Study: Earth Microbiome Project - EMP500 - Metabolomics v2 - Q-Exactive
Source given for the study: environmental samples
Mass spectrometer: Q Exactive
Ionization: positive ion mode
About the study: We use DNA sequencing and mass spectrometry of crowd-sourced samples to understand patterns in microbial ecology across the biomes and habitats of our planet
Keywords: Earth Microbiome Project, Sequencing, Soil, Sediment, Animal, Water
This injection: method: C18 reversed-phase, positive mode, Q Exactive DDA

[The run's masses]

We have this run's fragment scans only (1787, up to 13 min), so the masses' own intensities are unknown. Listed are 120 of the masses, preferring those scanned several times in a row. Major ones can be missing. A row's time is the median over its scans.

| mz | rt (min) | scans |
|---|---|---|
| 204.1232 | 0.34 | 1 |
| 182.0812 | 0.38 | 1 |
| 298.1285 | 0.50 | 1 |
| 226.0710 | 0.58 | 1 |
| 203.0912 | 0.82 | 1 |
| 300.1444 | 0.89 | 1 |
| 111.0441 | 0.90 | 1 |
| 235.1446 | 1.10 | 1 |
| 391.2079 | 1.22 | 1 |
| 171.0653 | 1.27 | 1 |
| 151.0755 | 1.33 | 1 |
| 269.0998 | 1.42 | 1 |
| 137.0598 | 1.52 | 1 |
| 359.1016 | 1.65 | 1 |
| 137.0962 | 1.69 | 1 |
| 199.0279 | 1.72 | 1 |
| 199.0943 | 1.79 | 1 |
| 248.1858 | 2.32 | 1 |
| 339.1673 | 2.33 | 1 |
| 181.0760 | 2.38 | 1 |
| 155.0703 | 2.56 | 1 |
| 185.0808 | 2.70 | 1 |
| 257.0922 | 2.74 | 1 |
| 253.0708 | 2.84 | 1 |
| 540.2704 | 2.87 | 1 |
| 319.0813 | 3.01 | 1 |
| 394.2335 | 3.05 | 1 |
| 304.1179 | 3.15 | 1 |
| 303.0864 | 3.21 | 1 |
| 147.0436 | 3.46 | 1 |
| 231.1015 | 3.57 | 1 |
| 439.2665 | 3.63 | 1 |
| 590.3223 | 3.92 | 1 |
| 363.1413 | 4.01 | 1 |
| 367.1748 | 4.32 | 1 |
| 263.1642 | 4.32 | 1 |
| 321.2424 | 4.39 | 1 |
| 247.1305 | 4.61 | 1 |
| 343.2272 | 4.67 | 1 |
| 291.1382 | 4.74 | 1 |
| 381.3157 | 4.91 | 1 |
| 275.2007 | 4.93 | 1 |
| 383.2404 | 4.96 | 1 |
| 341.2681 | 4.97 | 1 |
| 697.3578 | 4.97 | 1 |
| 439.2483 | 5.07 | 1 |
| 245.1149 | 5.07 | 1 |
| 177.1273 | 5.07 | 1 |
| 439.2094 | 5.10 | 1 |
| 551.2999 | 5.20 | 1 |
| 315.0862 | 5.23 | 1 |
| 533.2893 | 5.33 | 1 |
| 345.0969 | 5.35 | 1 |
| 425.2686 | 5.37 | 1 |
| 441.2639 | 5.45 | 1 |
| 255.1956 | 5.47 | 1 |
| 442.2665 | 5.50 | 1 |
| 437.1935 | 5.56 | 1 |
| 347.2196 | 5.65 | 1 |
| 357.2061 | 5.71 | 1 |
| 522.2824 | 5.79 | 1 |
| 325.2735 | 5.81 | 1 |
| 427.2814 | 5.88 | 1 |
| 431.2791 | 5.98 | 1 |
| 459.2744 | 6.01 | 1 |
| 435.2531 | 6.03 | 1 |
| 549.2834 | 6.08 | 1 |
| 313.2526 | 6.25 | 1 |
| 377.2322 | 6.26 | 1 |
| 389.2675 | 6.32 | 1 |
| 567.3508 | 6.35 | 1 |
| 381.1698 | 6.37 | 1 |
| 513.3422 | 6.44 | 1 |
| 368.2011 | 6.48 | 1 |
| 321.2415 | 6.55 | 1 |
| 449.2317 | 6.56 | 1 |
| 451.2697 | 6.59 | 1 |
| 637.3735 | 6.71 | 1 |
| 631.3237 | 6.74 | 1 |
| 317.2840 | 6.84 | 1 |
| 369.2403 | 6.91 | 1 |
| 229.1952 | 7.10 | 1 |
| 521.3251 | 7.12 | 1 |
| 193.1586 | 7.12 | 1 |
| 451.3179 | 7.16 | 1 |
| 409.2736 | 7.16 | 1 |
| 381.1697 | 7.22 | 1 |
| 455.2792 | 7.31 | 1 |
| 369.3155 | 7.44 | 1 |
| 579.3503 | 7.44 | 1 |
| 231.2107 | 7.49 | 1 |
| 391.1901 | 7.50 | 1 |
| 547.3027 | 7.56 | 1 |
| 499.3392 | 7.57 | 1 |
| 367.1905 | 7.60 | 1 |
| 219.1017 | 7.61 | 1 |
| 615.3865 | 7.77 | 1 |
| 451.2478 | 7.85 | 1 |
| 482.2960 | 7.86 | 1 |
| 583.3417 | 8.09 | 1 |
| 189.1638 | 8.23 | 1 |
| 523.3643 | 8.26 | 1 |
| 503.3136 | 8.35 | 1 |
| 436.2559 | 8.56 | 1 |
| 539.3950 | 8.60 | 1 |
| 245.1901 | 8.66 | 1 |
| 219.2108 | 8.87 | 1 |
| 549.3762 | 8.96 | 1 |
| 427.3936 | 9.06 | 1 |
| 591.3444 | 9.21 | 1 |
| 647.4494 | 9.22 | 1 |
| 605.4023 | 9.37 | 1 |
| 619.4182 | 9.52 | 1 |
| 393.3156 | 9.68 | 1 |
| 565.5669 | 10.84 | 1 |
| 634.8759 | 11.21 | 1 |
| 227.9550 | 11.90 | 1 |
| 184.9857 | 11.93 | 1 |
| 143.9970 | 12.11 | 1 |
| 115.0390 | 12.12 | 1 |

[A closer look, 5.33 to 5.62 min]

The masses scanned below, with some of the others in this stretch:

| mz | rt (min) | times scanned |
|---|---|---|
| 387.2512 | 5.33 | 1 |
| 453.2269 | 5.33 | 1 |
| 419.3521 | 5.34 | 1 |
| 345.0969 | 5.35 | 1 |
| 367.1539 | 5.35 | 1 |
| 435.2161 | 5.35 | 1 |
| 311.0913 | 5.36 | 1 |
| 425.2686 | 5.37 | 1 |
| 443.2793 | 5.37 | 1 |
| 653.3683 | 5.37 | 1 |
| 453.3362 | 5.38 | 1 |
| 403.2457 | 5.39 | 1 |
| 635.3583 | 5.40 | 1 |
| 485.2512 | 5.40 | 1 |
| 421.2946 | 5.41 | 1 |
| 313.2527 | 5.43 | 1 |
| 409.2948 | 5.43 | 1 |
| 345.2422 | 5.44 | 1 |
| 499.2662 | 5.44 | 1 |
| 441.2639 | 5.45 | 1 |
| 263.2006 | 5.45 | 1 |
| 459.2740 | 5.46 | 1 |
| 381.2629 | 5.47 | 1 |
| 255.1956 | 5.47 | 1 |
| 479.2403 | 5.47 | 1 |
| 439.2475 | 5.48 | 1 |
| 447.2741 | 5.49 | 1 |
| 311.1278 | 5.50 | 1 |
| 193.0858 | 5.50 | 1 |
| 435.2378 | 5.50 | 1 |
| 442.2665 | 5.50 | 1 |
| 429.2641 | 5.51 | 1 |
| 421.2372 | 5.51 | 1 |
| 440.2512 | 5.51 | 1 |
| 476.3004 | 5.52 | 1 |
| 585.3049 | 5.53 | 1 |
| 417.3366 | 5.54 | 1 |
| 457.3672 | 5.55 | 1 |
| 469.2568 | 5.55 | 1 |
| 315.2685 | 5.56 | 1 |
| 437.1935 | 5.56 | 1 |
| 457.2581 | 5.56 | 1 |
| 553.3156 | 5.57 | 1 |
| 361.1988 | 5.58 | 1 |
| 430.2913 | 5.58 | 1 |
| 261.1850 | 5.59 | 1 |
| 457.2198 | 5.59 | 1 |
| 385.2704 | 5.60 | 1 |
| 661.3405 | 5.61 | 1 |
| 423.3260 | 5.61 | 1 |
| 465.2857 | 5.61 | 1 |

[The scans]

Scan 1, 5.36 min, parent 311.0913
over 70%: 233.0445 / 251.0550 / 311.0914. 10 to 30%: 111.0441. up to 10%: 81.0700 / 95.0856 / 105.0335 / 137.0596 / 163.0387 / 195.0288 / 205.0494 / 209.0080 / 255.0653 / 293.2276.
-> C18H15O5+; most likely C18H14O5 as [M+H]+. No structure assigned.

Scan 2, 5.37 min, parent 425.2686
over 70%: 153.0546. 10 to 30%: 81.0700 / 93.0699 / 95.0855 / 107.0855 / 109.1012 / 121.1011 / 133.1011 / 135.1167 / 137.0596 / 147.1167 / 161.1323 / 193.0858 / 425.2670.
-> Composition C27H37O4+; not identified further.
Fragment ions:
- 81.0700: C6H9+
- 93.0699: C7H9+
- 95.0855: C7H11+
- 107.0855: C8H11+
- 109.1012: C8H13+
- 137.0596: C8H9O2+
- 147.1167: C11H15+
- 153.0546: C8H9O3+
- 161.1323: C12H17+
- 193.0858: C11H13O3+
- 425.2670: C27H37O4+ (precursor)

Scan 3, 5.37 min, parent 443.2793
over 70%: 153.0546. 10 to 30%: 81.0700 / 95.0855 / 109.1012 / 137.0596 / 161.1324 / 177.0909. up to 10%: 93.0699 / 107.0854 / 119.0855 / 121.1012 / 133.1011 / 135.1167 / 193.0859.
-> Composition C27H39O5+; not identified further.
Fragment ions:
- 81.0700: C6H9+
- 93.0699: C7H9+
- 95.0855: C7H11+
- 107.0854: C8H11+
- 109.1012: C8H13+
- 119.0855: C9H11+
- 137.0596: C8H9O2+
- 153.0546: C8H9O3+
- 161.1324: C12H17+
- 177.0909: C11H13O2+
- 193.0859: C11H13O3+

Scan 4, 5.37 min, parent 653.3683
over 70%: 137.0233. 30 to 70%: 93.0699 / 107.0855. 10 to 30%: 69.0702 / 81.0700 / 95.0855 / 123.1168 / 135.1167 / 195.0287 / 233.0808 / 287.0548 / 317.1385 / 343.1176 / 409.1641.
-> C38H53O9+; most likely C38H52O9 as [M+H]+. No structure assigned. Class: Prenol lipids.
Fragment ions:
- 69.0702: C5H9+
- 81.0700: C6H9+
- 93.0699: C7H9+
- 95.0855: C7H11+
- 107.0855: C8H11+
- 123.1168: C9H15+
- 137.0233: C7H5O3+
- 195.0287: C9H7O5+
- 233.0808: C13H13O4+
- 287.0548: C15H11O6+
- 317.1385: C18H21O5+
- 343.1176: C19H19O6+
- 409.1641: C24H25O6+

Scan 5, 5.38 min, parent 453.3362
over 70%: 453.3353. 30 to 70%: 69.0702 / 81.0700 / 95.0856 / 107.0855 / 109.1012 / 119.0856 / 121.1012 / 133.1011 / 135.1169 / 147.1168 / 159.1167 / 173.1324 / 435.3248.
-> Composition C30H45O3+; not identified further.
Fragment ions:
- 69.0702: C5H9+
- 81.0700: C6H9+
- 95.0856: C7H11+
- 107.0855: C8H11+
- 109.1012: C8H13+
- 119.0856: C9H11+
- 147.1168: C11H15+
- 159.1167: C12H15+
- 173.1324: C13H17+
- 435.3248: C30H43O2+ (H2O lost)
- 453.3353: C30H45O3+ (precursor)

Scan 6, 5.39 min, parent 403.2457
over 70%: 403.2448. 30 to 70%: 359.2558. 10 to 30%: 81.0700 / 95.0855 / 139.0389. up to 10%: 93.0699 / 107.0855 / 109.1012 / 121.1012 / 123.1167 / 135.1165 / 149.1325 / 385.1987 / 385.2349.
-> C22H36NaO5+; most likely C22H36O5 as [M+Na]+. No structure assigned.
Fragment ions:
- 81.0700: C6H9+
- 93.0699: C7H9+
- 95.0855: C7H11+
- 107.0855: C8H11+
- 109.1012: C8H13+
- 123.1167: C9H15+
- 139.0389: C7H7O3+
- 149.1325: C11H17+
- 359.2558: C21H36NaO3+ (CO2 lost)
- 385.2349: C22H34NaO4+ (H2O lost)
- 403.2448: C22H36NaO5+ (precursor)

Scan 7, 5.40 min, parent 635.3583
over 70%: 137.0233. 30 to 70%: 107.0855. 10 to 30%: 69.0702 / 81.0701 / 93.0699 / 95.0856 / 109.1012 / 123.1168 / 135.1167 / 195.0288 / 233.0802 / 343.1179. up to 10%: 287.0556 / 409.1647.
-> Elutes with scan 4, and the two masses fit one molecule, C38H52O9, as [M+H]+ there and [M+H-H2O]+ here. The ion is then C38H51O8+.
Fragment ions:
- 69.0702: C5H9+
- 81.0701: C6H9+
- 93.0699: C7H9+
- 95.0856: C7H11+
- 107.0855: C8H11+
- 109.1012: C8H13+
- 123.1168: C9H15+
- 137.0233: C7H5O3+
- 195.0288: C9H7O5+
- 233.0802: C13H13O4+
- 287.0556: C15H11O6+
- 343.1179: C19H19O6+
- 409.1647: C24H25O6+

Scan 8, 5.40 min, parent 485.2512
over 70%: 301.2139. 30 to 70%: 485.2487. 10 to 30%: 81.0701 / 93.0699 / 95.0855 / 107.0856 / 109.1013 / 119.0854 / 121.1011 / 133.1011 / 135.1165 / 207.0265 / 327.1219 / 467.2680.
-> Tentative composition C26H38NaO7+.
Fragment ions:
- 81.0701: C6H9+
- 93.0699: C7H9+
- 95.0855: C7H11+
- 107.0856: C8H11+
- 109.1013: C8H13+
- 119.0854: C9H11+
- 207.0265: C8H8NaO5+
- 301.2139: C18H30NaO2+ (C8H8O5 lost)
- 485.2487: C26H38NaO7+ (precursor)

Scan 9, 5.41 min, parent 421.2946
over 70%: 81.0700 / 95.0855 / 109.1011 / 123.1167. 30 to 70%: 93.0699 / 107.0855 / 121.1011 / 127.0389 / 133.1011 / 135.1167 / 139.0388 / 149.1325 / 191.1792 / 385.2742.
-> Composition C25H41O5+; not identified further.
Fragment ions:
- 81.0700: C6H9+
- 93.0699: C7H9+
- 95.0855: C7H11+
- 107.0855: C8H11+
- 109.1011: C8H13+
- 123.1167: C9H15+
- 127.0389: C6H7O3+
- 139.0388: C7H7O3+
- 149.1325: C11H17+
- 191.1792: C14H23+
- 385.2742: C25H37O3+ (2 H2O lost)

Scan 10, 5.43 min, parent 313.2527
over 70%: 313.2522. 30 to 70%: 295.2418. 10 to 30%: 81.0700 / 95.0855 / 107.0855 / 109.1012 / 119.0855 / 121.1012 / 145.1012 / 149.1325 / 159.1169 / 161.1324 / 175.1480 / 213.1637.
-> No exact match. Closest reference: Lithocholic acid, CC(CCC(=O)O)C1CCC2C3CCC4CC(O)CCC4(C)C3CCC12C ([M+H-2H2O]+ 341.2839), shifted by -28.0313 (-C2H4). Ion formula C22H33O+. Treat the relationship as a lead only.
Fragment ions:
- 81.0700: C6H9+
- 95.0855: C7H11+
- 107.0855: C8H11+
- 109.1012: C8H13+
- 119.0855: C9H11+ (C13H22O lost)
- 145.1012: C11H13+ (C11H20O lost)
- 149.1325: C11H17+ (C11H16O lost)
- 159.1169: C12H15+ (C10H18O lost)
- 161.1324: C12H17+ (C10H16O lost)
- 175.1480: C13H19+ (C9H14O lost)
- 213.1637: C16H21+ (C6H12O lost)
- 295.2418: C22H31+ (H2O lost)
- 313.2522: C22H33O+ (precursor)

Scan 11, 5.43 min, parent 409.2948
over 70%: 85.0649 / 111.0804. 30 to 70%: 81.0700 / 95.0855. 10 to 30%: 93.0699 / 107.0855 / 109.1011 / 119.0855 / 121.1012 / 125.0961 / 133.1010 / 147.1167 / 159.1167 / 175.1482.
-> C24H41O5+; most likely C24H40O5 as [M+H]+. No structure assigned.
Fragment ions:
- 81.0700: C6H9+
- 85.0649: C5H9O+
- 93.0699: C7H9+
- 95.0855: C7H11+
- 107.0855: C8H11+
- 109.1011: C8H13+
- 111.0804: C7H11O+
- 119.0855: C9H11+
- 125.0961: C8H13O+
- 147.1167: C11H15+
- 159.1167: C12H15+
- 175.1482: C13H19+

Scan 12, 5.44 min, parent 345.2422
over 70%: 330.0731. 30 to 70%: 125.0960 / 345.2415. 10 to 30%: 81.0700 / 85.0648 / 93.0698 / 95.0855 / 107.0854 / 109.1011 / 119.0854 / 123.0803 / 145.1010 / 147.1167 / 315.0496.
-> Comes out with scan 6, and together they fit one molecule, C22H36O5, as [M+Na]+ there and [M+H-2H2O]+ here. The ion is then C22H33O3+.
Fragment ions:
- 81.0700: C6H9+
- 85.0648: C5H9O+
- 93.0698: C7H9+
- 95.0855: C7H11+
- 107.0854: C8H11+
- 109.1011: C8H13+
- 119.0854: C9H11+
- 123.0803: C8H11O+
- 125.0960: C8H13O+
- 145.1010: C11H13+
- 147.1167: C11H15+ (C11H18O3 lost)
- 345.2415: C22H33O3+ (precursor)

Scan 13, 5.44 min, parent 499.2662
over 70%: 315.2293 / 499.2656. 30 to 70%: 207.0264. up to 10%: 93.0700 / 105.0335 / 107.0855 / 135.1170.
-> Tentative composition C27H40NaO7+.
Fragment ions:
- 93.0700: C7H9+
- 105.0335: C7H5O+
- 107.0855: C8H11+
- 207.0264: C8H8NaO5+
- 315.2293: C19H32NaO2+ (C8H8O5 lost)
- 499.2656: C27H40NaO7+ (precursor)
Ranked candidates for C27H40O7 [M+Na]+:
- CCC1C(=O)CC2C3CCC4C(OC(C)=O)C(OC(C)=O)C(OC(C)=O)CC4(C)C3CCC12C, p=16%
- something else, p=84%

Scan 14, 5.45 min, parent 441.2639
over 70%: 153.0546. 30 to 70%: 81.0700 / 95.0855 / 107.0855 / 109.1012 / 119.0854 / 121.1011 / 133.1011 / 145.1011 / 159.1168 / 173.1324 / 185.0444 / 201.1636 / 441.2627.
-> Composition C27H37O5+; not identified further.
Fragment ions:
- 81.0700: C6H9+
- 95.0855: C7H11+
- 107.0855: C8H11+
- 109.1012: C8H13+
- 119.0854: C9H11+
- 145.1011: C11H13+
- 153.0546: C8H9O3+
- 159.1168: C12H15+
- 173.1324: C13H17+
- 185.0444: C8H9O5+
- 201.1636: C15H21+
- 441.2627: C27H37O5+ (precursor)

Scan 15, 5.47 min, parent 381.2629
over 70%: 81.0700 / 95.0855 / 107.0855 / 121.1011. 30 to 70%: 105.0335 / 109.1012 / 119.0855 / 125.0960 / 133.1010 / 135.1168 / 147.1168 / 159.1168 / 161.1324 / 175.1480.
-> Comes out with scan 6, and the two masses fit one molecule, C22H36O5, as [M+Na]+ there and [M+H]+ here. That would make the ion C22H37O5+.
Fragment ions:
- 81.0700: C6H9+
- 95.0855: C7H11+
- 105.0335: C7H5O+
- 107.0855: C8H11+
- 109.1012: C8H13+
- 119.0855: C9H11+
- 125.0960: C8H13O+
- 147.1168: C11H15+
- 159.1168: C12H15+
- 161.1324: C12H17+
- 175.1480: C13H19+

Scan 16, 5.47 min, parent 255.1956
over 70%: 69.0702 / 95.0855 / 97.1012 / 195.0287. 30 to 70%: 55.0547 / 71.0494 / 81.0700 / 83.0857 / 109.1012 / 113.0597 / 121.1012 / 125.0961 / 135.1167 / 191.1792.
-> [M+H-H2O]+ of C15H28O4; a weak lead is 14-methoxy-14-oxotetradecanoic acid, COC(=O)CCCCCCCCCCCCC(=O)O or something close to it.
Fragment ions:
- 55.0547: C4H7+
- 69.0702: C5H9+ (C10H18O3 lost)
- 71.0494: C4H7O+ (C11H20O2 lost)
- 81.0700: C6H9+ (C9H18O3 lost)
- 83.0857: C6H11+ (C9H16O3 lost)
- 95.0855: C7H11+ (C8H16O3 lost)
- 97.1012: C7H13+ (C8H14O3 lost)
- 109.1012: C8H13+ (C7H14O3 lost)
- 113.0597: C6H9O2+ (C9H18O lost)
- 125.0961: C8H13O+ (C7H14O2 lost)
- 191.1792: C14H23+ (CH2O2 + H2O lost)
Ranked candidates for C15H28O4 [M+H-H2O]+:
- 14-methoxy-14-oxotetradecanoic acid, COC(=O)CCCCCCCCCCCCC(=O)O, p=37%
- something else, p=63%

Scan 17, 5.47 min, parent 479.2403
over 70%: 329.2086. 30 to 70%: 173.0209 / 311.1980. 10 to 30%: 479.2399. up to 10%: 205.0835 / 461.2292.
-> C27H36NaO6+; most likely C27H36O6 as [M+Na]+. No structure assigned. Class: Prenol lipids.
Fragment ions:
- 173.0209: C8H6NaO3+
- 205.0835: C10H14NaO3+
- 311.1980: C19H28NaO2+ (C8H8O4 lost)
- 329.2086: C19H30NaO3+ (C8H6O3 lost)
- 461.2292: C27H34NaO5+ (H2O lost)
- 479.2399: C27H36NaO6+ (precursor)
Ranked candidates for C27H36O6 [M+Na]+:
- Asiaticusinol C, C=C(CCC=C(C)CCC=C(C)C(=O)O)C(O)CCC(C)=CCc1cc(C(=O)O)ccc1O, p=7%
- Asiaticusinol B, CC(=CCc1cc(C(=O)O)ccc1O)CC=CC(C)(O)CCC=C(C)CCC=C(C)C(=O)O, p=5%
- CC(C)=CCCC(=CC(O)CC(C)=CCCC(C)=CCc1cc(C(=O)O)ccc1O)C(=O)O (in silico), p=3%
- something else, p=85%

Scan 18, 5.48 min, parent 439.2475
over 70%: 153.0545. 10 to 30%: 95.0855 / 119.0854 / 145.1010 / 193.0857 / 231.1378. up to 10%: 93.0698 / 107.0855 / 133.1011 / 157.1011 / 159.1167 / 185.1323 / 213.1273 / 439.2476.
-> Composition C27H35O5+; not identified further.
Fragment ions:
- 93.0698: C7H9+
- 95.0855: C7H11+
- 107.0855: C8H11+
- 119.0854: C9H11+
- 145.1010: C11H13+
- 153.0545: C8H9O3+
- 157.1011: C12H13+
- 159.1167: C12H15+
- 185.1323: C14H17+
- 193.0857: C11H13O3+
- 213.1273: C15H17O+
- 231.1378: C15H19O2+
- 439.2476: C27H35O5+ (precursor)

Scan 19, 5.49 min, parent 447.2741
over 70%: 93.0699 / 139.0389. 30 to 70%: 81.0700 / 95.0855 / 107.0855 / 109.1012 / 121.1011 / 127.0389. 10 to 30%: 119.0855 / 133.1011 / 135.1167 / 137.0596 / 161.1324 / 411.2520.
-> Composition C26H39O6+; not identified further. Class: Prenol lipids.
Fragment ions:
- 81.0700: C6H9+
- 93.0699: C7H9+
- 95.0855: C7H11+
- 107.0855: C8H11+
- 109.1012: C8H13+
- 119.0855: C9H11+
- 127.0389: C6H7O3+
- 137.0596: C8H9O2+
- 139.0389: C7H7O3+
- 161.1324: C12H17+
- 411.2520: C26H35O4+ (2 H2O lost)

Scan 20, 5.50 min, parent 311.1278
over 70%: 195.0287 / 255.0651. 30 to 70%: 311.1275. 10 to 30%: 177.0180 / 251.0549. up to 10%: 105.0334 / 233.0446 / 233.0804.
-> Tentative composition C19H19O4+. The call may need more than this one scan.

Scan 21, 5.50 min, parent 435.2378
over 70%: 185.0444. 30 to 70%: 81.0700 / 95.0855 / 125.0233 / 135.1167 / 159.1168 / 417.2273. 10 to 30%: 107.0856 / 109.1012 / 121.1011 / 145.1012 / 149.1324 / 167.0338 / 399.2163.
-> Formula only (level 4): C24H34O7, [M+H]+.
Fragment ions:
- 81.0700: C6H9+
- 95.0855: C7H11+
- 107.0856: C8H11+
- 109.1012: C8H13+
- 125.0233: C6H5O3+
- 145.1012: C11H13+
- 149.1324: C11H17+
- 159.1168: C12H15+
- 167.0338: C8H7O4+
- 185.0444: C8H9O5+
- 399.2163: C24H31O5+ (2 H2O lost)
- 417.2273: C24H33O6+ (H2O lost)

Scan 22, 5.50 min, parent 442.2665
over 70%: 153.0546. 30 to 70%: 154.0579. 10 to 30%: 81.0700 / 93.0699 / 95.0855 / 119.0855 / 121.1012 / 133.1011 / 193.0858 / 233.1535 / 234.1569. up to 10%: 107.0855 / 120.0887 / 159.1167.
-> Composition C27H37O5+; not identified further. The selected precursor is its M+1 isotope peak.

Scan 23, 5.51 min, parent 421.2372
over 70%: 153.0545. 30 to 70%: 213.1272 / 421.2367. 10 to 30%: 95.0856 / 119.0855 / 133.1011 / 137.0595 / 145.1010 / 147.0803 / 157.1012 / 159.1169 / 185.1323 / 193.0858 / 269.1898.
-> Tentative composition C27H33O4+.
Fragment ions:
- 95.0856: C7H11+
- 119.0855: C9H11+
- 137.0595: C8H9O2+
- 145.1010: C11H13+
- 147.0803: C10H11O+
- 153.0545: C8H9O3+
- 157.1012: C12H13+
- 159.1169: C12H15+
- 185.1323: C14H17+
- 193.0858: C11H13O3+
- 213.1272: C15H17O+
- 269.1898: C19H25O+ (C8H8O3 lost)
- 421.2367: C27H33O4+ (precursor)

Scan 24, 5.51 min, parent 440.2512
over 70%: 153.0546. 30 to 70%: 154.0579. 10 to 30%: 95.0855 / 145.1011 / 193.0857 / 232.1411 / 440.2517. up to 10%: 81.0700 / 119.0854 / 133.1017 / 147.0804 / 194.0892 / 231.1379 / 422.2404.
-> Composition C27H35O5+; not identified further. The selected precursor is its M+1 isotope peak.

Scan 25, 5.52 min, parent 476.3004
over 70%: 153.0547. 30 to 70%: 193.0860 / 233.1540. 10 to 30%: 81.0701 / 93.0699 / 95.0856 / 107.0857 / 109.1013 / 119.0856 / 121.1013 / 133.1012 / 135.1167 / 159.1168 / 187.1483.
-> C27H42NO6+; most likely C27H38O6 as [M+NH4]+. No structure assigned.
Fragment ions:
- 81.0701: C6H9+
- 93.0699: C7H9+
- 95.0856: C7H11+
- 107.0857: C8H11+
- 109.1013: C8H13+
- 119.0856: C9H11+
- 153.0547: C8H9O3+
- 159.1168: C12H15+
- 187.1483: C14H19+
- 193.0860: C11H13O3+
- 233.1540: C15H21O2+

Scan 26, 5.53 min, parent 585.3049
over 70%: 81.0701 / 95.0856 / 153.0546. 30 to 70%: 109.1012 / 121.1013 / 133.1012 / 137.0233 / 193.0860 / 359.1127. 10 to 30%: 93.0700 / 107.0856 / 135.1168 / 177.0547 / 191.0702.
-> Tentative composition C33H45O9+.
Fragment ions:
- 81.0701: C6H9+
- 93.0700: C7H9+
- 95.0856: C7H11+
- 107.0856: C8H11+
- 109.1012: C8H13+
- 137.0233: C7H5O3+
- 153.0546: C8H9O3+
- 177.0547: C10H9O3+
- 191.0702: C11H11O3+
- 193.0860: C11H13O3+
- 359.1127: C19H19O7+

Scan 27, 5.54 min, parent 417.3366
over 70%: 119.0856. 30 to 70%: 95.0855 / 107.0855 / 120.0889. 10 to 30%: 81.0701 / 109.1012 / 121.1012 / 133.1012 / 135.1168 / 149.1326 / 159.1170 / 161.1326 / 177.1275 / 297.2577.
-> Composition C27H45O3+; not identified further.
Fragment ions:
- 81.0701: C6H9+
- 95.0855: C7H11+
- 107.0855: C8H11+
- 109.1012: C8H13+
- 119.0856: C9H11+
- 149.1326: C11H17+
- 159.1170: C12H15+
- 161.1326: C12H17+
- 177.1275: C12H17O+
- 297.2577: C22H33+ (C5H12O3 lost)

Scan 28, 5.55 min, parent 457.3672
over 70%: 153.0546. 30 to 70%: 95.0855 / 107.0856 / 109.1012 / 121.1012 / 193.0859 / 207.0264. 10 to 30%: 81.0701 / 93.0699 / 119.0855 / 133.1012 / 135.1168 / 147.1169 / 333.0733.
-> Composition C30H49O3+; not identified further. Class: Prenol lipids.
Fragment ions:
- 81.0701: C6H9+
- 93.0699: C7H9+
- 95.0855: C7H11+
- 107.0856: C8H11+
- 109.1012: C8H13+
- 119.0855: C9H11+
- 147.1169: C11H15+
- 153.0546: C8H9O3+
- 193.0859: C11H13O3+

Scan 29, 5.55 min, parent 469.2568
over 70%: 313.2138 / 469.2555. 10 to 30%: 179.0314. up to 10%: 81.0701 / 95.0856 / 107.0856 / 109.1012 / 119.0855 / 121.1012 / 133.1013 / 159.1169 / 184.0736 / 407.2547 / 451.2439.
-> Composition C26H38NaO6+; not identified further. This ion alone may not settle the call.
Fragment ions:
- 81.0701: C6H9+
- 95.0856: C7H11+
- 107.0856: C8H11+
- 109.1012: C8H13+
- 119.0855: C9H11+
- 159.1169: C12H15+
- 179.0314: C7H8NaO4+
- 313.2138: C19H30NaO2+ (C7H8O4 lost)
- 407.2547: C25H36NaO3+ (CH2O3 lost)
- 469.2555: C26H38NaO6+ (precursor)

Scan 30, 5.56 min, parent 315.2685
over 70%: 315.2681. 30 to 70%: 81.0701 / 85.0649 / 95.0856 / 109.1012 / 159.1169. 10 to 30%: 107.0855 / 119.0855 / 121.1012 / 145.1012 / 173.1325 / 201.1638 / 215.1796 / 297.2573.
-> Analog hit: 24-oxocholesterol (LMST01010133) | CC(C)C(=O)CCC(C)C1CCC2C3CC=C4CC(O)CCC4(C)C3CCC12C | [M+H-H2O]+ | delta -68.0626 | -C5H8. Ion formula C22H35O+. Treat the relationship as a lead only.
Fragment ions:
- 81.0701: C6H9+
- 95.0856: C7H11+
- 107.0855: C8H11+
- 109.1012: C8H13+
- 119.0855: C9H11+ (C13H24O lost)
- 145.1012: C11H13+ (C11H22O lost)
- 159.1169: C12H15+ (C10H20O lost)
- 173.1325: C13H17+ (C9H18O lost)
- 201.1638: C15H21+ (C7H14O lost)
- 215.1796: C16H23+ (C6H12O lost)
- 297.2573: C22H33+ (H2O lost)
- 315.2681: C22H35O+ (precursor)

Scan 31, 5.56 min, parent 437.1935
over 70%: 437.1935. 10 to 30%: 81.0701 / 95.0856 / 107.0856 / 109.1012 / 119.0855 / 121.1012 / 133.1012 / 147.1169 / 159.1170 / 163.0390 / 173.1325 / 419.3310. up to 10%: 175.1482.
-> Tentative composition C24H30NaO6+.
Fragment ions:
- 81.0701: C6H9+
- 95.0856: C7H11+
- 107.0856: C8H11+
- 109.1012: C8H13+
- 119.0855: C9H11+
- 147.1169: C11H15+
- 159.1170: C12H15+
- 163.0390: C9H7O3+
- 173.1325: C13H17+
- 175.1482: C13H19+
- 437.1935: C24H30NaO6+ (precursor)

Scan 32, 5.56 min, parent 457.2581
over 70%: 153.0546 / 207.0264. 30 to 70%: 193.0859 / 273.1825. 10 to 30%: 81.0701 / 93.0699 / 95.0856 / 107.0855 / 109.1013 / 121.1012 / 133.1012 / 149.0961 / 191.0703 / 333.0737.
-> Composition C27H37O6+; not identified further.
Fragment ions:
- 81.0701: C6H9+
- 93.0699: C7H9+
- 95.0856: C7H11+
- 107.0855: C8H11+
- 109.1013: C8H13+
- 149.0961: C10H13O+
- 153.0546: C8H9O3+
- 191.0703: C11H11O3+
- 193.0859: C11H13O3+

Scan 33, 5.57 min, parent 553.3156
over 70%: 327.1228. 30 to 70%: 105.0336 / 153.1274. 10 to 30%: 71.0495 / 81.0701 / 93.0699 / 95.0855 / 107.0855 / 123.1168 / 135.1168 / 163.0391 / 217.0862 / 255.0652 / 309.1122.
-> Tentative composition C33H45O7+.
Fragment ions:
- 71.0495: C4H7O+
- 81.0701: C6H9+
- 93.0699: C7H9+
- 95.0855: C7H11+
- 105.0336: C7H5O+
- 107.0855: C8H11+
- 123.1168: C9H15+
- 153.1274: C10H17O+
- 163.0391: C9H7O3+
- 217.0862: C13H13O3+
- 255.0652: C15H11O4+
- 309.1122: C19H17O4+
- 327.1228: C19H19O5+

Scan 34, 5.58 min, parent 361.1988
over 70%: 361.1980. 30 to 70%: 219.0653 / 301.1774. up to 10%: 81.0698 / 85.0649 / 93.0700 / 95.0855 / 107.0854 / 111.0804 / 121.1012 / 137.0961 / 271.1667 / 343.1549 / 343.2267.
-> Tentative composition C19H30NaO5+.

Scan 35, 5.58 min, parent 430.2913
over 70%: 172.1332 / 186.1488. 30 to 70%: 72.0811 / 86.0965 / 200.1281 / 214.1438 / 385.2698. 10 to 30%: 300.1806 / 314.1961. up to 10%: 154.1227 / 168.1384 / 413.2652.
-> C21H40N3O6+; most likely C21H36N2O6 as [M+NH4]+. No structure assigned. Class: Peptidomimetics.
Fragment ions:
- 72.0811: C4H10N+
- 86.0965: C5H12N+
- 154.1227: C9H16NO+
- 168.1384: C10H18NO+
- 172.1332: C9H18NO2+
- 186.1488: C10H20NO2+
- 200.1281: C10H18NO3+
- 214.1438: C11H20NO3+
- 300.1806: C15H26NO5+ (C6H14N2O lost)
- 314.1961: C16H28NO5+ (C5H12N2O lost)
- 385.2698: C20H37N2O5+ (CH3NO lost)
Ranked candidates for C21H36N2O6 [M+NH4]+:
- CCC(C)C1NC(=O)C(C(C)C)OC(=O)C(C(C)C)NC(=O)C(C(C)C)OC1=O (in silico), p=12%
- CC(C)CC1NC(=O)C(C(C)C)OC(=O)C(C(C)C)NC(=O)C(C(C)C)OC1=O (in silico), p=6%
- something else, p=82%

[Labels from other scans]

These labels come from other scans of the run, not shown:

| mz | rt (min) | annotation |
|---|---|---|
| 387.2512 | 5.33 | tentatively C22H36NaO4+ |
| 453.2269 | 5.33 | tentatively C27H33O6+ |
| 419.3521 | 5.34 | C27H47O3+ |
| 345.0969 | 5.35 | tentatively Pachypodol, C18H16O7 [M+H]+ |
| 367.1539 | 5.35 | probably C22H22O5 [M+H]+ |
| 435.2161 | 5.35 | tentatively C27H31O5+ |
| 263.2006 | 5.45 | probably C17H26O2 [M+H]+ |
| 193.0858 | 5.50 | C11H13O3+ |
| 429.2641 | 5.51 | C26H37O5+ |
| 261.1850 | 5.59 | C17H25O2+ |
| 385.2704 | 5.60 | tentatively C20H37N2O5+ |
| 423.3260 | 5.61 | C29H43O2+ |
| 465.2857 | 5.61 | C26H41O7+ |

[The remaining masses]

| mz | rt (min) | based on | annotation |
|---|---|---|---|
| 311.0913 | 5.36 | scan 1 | probably C18H14O5 [M+H]+ |
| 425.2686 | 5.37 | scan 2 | C27H37O4+ |
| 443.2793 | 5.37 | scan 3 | C27H39O5+ |
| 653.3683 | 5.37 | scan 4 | probably C38H52O9 [M+H]+ |
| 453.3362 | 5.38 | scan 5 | C30H45O3+ |
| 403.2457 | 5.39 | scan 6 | probably C22H36O5 [M+Na]+ |
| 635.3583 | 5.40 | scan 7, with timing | probably [M+H-H2O]+ of the molecule that gives 653.3683 (C38H52O9) |
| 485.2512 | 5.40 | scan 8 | tentatively C26H38NaO7+ |
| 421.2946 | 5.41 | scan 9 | C25H41O5+ |
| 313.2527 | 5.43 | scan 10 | C22H33O+ |
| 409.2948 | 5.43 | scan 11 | probably C24H40O5 [M+H]+ |
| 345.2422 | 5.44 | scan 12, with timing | probably [M+H-2H2O]+ of the molecule that gives 403.2457 (C22H36O5) |
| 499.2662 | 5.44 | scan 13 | tentatively C27H40NaO7+ |
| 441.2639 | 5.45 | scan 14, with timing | probably [M+H-H2O]+ of the molecule that gives 476.3004 (C27H38O6) |
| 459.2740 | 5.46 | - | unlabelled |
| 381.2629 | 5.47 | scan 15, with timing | probably [M+H]+ of the molecule that gives 403.2457 (C22H36O5) |
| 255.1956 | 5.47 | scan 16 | tentatively 14-methoxy-14-oxotetradecanoic acid or an isomer, C15H28O4 [M+H-H2O]+ |
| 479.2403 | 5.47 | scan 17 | probably C27H36O6 [M+Na]+ |
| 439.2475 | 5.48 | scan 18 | C27H35O5+ |
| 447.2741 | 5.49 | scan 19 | C26H39O6+ |
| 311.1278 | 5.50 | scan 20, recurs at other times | tentatively C19H19O4+ (perhaps background, or a peak's tail) |
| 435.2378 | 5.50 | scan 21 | probably C24H34O7 [M+H]+ |
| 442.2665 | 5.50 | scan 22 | perhaps an isotope peak of C27H37O5+ |
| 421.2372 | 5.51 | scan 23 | tentatively C27H33O4+ |
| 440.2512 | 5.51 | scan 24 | perhaps an isotope peak of C27H35O5+ |
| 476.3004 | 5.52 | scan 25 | probably C27H38O6 [M+NH4]+ |
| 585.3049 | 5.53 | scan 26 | tentatively C33H45O9+ |
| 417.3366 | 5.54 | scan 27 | C27H45O3+ |
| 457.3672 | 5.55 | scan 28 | C30H49O3+ |
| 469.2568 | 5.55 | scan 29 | probably C26H38NaO6+ |
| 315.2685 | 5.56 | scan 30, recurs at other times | C22H35O+ (perhaps background, or a peak's tail) |
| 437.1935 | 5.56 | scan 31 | tentatively C24H30NaO6+ |
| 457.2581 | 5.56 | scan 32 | C27H37O6+ |
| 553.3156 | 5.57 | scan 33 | tentatively C33H45O7+ |
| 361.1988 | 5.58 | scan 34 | tentatively C19H30NaO5+ |
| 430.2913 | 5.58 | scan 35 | probably C21H36N2O6 [M+NH4]+ |
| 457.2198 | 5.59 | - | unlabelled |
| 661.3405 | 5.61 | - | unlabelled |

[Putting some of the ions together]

- At 5.37 min, 2 masses probably come from one molecule, C38H52O9: 653.3683 [M+H]+ and 635.3583 [M+H-H2O]+.
- At 5.39 min, 3 masses probably come from one molecule, C22H36O5: 403.2457 [M+Na]+, 381.2629 [M+H]+ and 345.2422 [M+H-2H2O]+.
- At 5.52 min, 2 masses probably come from one molecule, C27H38O6: 476.3004 [M+NH4]+ and 441.2639 [M+H-H2O]+.